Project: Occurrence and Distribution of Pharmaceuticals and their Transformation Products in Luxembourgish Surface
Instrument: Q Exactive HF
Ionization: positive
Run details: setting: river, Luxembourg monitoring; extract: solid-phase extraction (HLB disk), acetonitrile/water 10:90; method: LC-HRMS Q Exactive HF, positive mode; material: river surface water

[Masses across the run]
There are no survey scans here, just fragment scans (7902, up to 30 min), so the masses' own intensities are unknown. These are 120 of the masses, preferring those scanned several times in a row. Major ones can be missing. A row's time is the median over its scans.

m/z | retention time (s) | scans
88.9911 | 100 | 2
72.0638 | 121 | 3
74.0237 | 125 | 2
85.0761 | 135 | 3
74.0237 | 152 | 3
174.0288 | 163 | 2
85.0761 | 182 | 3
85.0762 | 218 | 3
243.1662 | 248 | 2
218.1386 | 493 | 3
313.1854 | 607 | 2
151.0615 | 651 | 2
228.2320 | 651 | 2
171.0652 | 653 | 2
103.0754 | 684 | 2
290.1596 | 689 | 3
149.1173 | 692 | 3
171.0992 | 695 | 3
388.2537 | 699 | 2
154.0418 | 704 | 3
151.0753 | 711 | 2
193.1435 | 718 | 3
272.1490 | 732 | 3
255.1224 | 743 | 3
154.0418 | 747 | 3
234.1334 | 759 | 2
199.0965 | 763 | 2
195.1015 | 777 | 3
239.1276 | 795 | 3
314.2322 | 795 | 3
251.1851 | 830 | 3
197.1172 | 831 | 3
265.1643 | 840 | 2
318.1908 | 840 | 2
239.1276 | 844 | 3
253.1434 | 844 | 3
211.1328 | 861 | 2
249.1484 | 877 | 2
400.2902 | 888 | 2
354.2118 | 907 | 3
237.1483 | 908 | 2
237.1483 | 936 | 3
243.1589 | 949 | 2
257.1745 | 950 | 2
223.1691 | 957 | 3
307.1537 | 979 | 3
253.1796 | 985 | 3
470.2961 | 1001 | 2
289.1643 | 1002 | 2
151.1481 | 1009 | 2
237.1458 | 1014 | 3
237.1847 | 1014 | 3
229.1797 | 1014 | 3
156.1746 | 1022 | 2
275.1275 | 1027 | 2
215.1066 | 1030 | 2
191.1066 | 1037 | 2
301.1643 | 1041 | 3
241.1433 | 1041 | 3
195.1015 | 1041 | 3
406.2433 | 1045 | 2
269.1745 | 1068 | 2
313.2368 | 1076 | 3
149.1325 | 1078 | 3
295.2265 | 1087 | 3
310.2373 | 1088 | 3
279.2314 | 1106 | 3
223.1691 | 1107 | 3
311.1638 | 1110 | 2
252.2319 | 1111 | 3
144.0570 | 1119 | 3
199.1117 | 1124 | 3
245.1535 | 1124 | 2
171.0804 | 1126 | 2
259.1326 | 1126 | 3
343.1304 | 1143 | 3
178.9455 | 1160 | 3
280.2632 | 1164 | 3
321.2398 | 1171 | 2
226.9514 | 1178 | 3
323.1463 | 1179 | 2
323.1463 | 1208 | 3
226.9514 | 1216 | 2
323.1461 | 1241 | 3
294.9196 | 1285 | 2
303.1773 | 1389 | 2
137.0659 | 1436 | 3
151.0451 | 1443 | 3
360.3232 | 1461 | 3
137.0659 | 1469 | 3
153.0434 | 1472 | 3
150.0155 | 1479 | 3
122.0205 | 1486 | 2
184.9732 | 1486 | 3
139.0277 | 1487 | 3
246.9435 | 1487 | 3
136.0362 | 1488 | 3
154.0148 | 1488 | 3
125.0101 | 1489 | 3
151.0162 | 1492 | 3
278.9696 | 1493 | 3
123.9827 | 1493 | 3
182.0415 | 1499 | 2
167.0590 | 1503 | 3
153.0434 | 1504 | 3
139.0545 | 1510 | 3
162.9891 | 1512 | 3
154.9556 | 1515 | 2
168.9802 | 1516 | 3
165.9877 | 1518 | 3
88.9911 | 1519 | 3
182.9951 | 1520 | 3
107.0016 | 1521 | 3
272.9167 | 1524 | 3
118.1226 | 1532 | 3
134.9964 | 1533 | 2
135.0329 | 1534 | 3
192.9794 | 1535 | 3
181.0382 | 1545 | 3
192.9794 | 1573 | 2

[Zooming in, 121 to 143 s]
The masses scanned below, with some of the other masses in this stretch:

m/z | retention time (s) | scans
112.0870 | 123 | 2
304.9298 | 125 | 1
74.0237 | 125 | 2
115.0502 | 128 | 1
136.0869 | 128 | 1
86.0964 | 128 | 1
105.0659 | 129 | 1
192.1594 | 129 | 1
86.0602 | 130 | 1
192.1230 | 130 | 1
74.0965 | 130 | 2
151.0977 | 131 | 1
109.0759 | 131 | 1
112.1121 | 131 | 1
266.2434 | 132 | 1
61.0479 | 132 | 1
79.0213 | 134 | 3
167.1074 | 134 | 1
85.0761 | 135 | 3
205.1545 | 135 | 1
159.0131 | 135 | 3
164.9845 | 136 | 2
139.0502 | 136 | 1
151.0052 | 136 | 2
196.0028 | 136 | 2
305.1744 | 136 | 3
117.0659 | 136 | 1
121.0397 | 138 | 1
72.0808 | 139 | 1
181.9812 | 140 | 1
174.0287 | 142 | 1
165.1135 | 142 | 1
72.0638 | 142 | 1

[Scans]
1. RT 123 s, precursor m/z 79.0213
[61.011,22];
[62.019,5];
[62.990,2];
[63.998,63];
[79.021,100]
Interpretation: [M+H]+ of C2H6OS: Dimethyl sulfoxide, C[S+](C)[O-]. Confidence 0.90.
Ranked candidates for C2H6OS [M+H]+: Dimethyl sulfoxide, C[S+](C)[O-] 0.90 | other 0.10
Peak assignments: m/z 79.021 precursor | m/z 61.011 C2H5S+ (loss of H2O)

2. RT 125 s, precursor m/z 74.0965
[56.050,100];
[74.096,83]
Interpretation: Ion formula C4H12N+; adduct and structure open. A better scan would help confirm this.

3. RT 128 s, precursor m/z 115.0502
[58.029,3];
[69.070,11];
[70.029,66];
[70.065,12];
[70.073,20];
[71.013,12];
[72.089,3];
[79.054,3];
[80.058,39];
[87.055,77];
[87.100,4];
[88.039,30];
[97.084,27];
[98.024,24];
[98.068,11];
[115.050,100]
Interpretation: C4H7N2O2+; most likely C4H6N2O2 as [M+H]+. No structure assigned. Confidence 0.75.
Ranked candidates for C4H6N2O2 [M+H]+: 3-amino-5-hydroxy-3,4-dihydropyrrol-2-one, NC1CC(O)=NC1=O 0.06 | 2,5-Diketopiperazine, OC1=NCC(O)=NC1 0.04 | other 0.90
Peak assignments: m/z 115.050 precursor | m/z 98.024 C4H4NO2+ (loss of NH3) | m/z 88.039 C3H6NO2+ (loss of HCN) | m/z 87.055 C3H7N2O+ (loss of CO) | m/z 71.013 C3H3O2+ (loss of CH4N2) | m/z 70.029 C3H4NO+ (loss of CH3NO) | m/z 58.029 C2H4NO+ (loss of C2H3NO)

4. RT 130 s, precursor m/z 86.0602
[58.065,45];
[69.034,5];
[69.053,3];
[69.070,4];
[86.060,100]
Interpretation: C4H8NO+; most likely C4H7NO as [M+H]+. No structure assigned. Confidence 0.85.
Peak assignments: m/z 86.060 precursor | m/z 69.034 C4H5O+ (loss of NH3) | m/z 58.065 C3H8N+ (loss of CO)

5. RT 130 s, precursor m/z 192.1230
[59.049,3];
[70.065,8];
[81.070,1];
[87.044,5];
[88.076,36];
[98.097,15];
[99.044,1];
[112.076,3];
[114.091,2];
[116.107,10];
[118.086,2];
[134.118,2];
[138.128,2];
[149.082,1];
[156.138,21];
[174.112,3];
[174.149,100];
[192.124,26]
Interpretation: Ion formula probably C8H18NO4+. Another ion of the same compound would help confirm this.

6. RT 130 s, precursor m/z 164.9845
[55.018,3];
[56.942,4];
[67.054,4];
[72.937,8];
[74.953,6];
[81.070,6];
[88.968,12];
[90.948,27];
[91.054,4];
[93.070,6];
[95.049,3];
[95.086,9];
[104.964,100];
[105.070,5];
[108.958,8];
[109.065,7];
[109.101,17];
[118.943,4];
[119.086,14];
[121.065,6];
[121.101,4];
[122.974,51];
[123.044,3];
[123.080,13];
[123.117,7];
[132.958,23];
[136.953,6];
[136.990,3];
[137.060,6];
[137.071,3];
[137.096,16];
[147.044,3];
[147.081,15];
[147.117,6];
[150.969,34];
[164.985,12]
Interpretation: Probably not a sample metabolite as such: iron adduct ion, FeC3H9O4+. Confidence 0.97.

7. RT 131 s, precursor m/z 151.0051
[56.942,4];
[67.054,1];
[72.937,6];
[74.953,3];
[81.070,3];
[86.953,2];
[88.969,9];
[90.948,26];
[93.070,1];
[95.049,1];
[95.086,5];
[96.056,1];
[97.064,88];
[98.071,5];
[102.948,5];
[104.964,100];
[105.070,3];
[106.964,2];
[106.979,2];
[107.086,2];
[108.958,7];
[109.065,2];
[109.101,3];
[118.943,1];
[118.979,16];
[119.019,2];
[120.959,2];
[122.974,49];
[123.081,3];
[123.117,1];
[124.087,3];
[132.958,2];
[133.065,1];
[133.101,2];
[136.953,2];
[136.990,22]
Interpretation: Likely inorganic or metal-containing ion. Confidence 0.80.

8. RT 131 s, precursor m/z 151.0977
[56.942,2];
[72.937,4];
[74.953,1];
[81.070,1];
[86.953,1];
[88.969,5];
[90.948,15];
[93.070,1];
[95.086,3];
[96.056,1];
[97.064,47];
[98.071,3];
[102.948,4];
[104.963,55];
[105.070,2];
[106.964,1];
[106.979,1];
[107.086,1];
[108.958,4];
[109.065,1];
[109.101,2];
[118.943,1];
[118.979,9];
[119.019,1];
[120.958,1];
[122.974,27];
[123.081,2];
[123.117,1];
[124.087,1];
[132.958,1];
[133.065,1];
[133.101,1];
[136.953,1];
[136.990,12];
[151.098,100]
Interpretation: Ion formula probably C6H15O4+.

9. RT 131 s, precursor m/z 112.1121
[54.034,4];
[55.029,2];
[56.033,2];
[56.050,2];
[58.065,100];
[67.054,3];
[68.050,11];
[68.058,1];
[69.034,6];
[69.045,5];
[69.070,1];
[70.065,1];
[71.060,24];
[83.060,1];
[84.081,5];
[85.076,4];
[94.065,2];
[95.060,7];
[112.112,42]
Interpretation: Ion formula C7H14N+; adduct and structure open. Confidence 0.91.
Ranked candidates for C7H14N [M]+: 1,1-dimethyl-3,6-dihydro-2H-pyridin-1-ium, C[N+]1(C)CC=CCC1 0.41 | C=CC1CC[N+]1(C)C (in silico) 0.03 | other 0.56
Peak assignments: m/z 112.112 precursor | m/z 84.081 C5H10N+ (loss of C2H4) | m/z 68.050 C4H6N+ (loss of C3H8) | m/z 58.065 C3H8N+ (loss of C4H6) | m/z 54.034 C3H4N+ (loss of C4H10)

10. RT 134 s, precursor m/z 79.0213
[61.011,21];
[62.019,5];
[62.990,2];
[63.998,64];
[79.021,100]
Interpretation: [M+H]+ of C2H6OS: Dimethyl sulfoxide, C[S+](C)[O-]. Confidence 0.90.
Ranked candidates for C2H6OS [M+H]+: Dimethyl sulfoxide, C[S+](C)[O-] 0.90 | other 0.10
Peak assignments: m/z 79.021 precursor | m/z 61.011 C2H5S+ (loss of H2O)

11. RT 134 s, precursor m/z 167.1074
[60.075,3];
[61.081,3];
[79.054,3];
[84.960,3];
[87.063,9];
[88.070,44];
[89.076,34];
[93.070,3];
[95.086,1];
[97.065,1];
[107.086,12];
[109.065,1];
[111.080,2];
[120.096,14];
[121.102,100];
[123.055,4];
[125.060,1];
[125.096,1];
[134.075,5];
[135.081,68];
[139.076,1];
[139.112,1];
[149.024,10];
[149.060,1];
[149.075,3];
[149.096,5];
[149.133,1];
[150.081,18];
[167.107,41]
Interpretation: C10H15O2+; most likely C10H14O2 as [M+H]+. No structure assigned. Confidence 0.89.
Peak assignments: m/z 167.107 precursor | m/z 149.096 C10H13O+ (loss of H2O) | m/z 135.081 C9H11O+ (loss of CH4O) | m/z 121.102 C9H13+ (loss of CH2O2) | m/z 107.086 C8H11+ (loss of C2H4O2)

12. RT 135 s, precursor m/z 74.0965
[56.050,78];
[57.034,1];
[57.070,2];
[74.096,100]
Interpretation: Ion formula probably C4H12N+.

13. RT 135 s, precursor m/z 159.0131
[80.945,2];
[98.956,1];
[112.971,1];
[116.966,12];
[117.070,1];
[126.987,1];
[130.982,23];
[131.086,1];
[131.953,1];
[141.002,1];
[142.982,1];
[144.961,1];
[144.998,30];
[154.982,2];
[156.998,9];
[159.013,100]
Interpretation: Losses from the precursor: C2H4 to 130.982, C3H6 to 116.966. Formula: undetermined. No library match.

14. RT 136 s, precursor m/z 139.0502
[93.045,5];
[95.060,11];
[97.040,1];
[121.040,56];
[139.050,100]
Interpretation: [M+H]+ of C6H6N2O2, probably Urocanic acid, O=C(O)C=Cc1cnc[nH]1. Confidence 0.81. Likely class: Azoles.
Ranked candidates for C6H6N2O2 [M+H]+: Urocanic acid, O=C(O)C=Cc1cnc[nH]1 0.81 | other 0.19
Peak assignments: m/z 139.050 precursor | m/z 121.040 C6H5N2O+ (loss of H2O) | m/z 95.060 C5H7N2+ (loss of CO2) | m/z 93.045 C5H5N2+ (loss of CH2O2)

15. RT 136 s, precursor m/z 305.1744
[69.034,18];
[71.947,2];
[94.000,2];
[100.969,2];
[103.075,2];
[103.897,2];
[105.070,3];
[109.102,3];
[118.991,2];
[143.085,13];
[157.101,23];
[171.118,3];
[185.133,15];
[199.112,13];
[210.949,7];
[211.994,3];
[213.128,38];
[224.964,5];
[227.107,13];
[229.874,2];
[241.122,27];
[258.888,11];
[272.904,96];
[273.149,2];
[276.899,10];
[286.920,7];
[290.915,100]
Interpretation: Ion formula C18H25O4+; adduct and structure open. A better scan would help confirm this. Some main peaks are unassigned, so the spectrum may be mixed.

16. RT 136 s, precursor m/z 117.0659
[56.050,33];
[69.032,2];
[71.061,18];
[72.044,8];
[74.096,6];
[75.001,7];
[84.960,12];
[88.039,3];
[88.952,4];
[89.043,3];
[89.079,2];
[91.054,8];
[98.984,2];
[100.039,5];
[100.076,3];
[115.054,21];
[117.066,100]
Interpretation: C4H9N2O2+; most likely C4H8N2O2 as [M+H]+. No structure assigned. Confidence 0.87.
Ranked candidates: NC1CCN(O)C1=O as [M+H]+ 0.16 | Dimethylglyoxime, CC(=NO)C(C)=NO as [M+H]+ 0.06 | Canaline, NOCCC(N)C(=O)O as [M+H-H2O]+ 0.06 | other 0.72
Peak assignments: m/z 117.066 precursor | m/z 100.039 C4H6NO2+ (loss of NH3) | m/z 88.039 C3H6NO2+ (loss of CH3N) | m/z 72.044 C3H6NO+ (loss of CH3NO) | m/z 71.061 C3H7N2+ (loss of CH2O2) | m/z 56.050 C3H6N+ (loss of CH3NO2)

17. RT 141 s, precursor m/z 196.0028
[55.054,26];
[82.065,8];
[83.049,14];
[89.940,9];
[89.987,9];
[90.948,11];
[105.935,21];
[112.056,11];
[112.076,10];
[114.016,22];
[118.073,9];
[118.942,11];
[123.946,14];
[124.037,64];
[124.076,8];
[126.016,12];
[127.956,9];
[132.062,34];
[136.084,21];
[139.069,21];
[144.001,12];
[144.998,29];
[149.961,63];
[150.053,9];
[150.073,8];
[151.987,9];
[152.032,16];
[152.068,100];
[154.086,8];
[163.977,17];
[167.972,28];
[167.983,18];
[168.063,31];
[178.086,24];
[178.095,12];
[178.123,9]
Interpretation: Probably not a sample metabolite as such: iron adduct ion, FeC4H12O5+. A better scan would help confirm this. Confidence 0.95.

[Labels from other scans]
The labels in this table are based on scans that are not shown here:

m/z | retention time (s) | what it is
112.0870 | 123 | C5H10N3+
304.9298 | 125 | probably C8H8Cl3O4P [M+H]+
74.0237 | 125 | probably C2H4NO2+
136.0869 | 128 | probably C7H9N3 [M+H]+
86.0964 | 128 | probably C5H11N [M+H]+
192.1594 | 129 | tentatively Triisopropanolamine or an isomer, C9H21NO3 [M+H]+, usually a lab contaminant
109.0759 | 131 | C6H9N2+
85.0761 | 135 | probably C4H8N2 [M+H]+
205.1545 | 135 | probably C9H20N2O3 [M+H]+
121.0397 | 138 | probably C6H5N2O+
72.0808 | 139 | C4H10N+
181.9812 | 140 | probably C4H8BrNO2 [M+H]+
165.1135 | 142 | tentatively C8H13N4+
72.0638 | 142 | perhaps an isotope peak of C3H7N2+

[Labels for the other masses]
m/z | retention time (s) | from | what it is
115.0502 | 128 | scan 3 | probably C4H6N2O2 [M+H]+
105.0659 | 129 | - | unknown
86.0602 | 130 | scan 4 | probably C4H7NO [M+H]+
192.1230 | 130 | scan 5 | tentatively C8H18NO4+
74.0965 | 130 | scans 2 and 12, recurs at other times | probably C4H12N+ (perhaps background, or a peak's tail)
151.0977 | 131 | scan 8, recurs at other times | tentatively C6H15O4+ (perhaps background, or a peak's tail)
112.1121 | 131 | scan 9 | C7H14N+
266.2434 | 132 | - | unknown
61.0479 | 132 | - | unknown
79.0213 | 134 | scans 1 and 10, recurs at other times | Dimethyl sulfoxide, C2H6OS [M+H]+, usually a lab contaminant (perhaps background, or a peak's tail)
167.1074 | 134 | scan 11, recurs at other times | probably C10H14O2 [M+H]+ (perhaps background, or a peak's tail)
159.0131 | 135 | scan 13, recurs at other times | unknown (perhaps background, or a peak's tail)
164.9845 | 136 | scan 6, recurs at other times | probably an iron adduct ion (perhaps background, or a peak's tail)
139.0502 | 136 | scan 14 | likely Urocanic acid, C6H6N2O2 [M+H]+
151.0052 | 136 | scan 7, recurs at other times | probably an inorganic or metal-containing ion (perhaps background, or a peak's tail)
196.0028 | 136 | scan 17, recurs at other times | probably an iron adduct ion (perhaps background, or a peak's tail)
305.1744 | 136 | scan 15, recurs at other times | probably C18H25O4+ (the spectrum may be mixed) (perhaps background, or a peak's tail)
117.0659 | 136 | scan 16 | probably C4H8N2O2 [M+H]+
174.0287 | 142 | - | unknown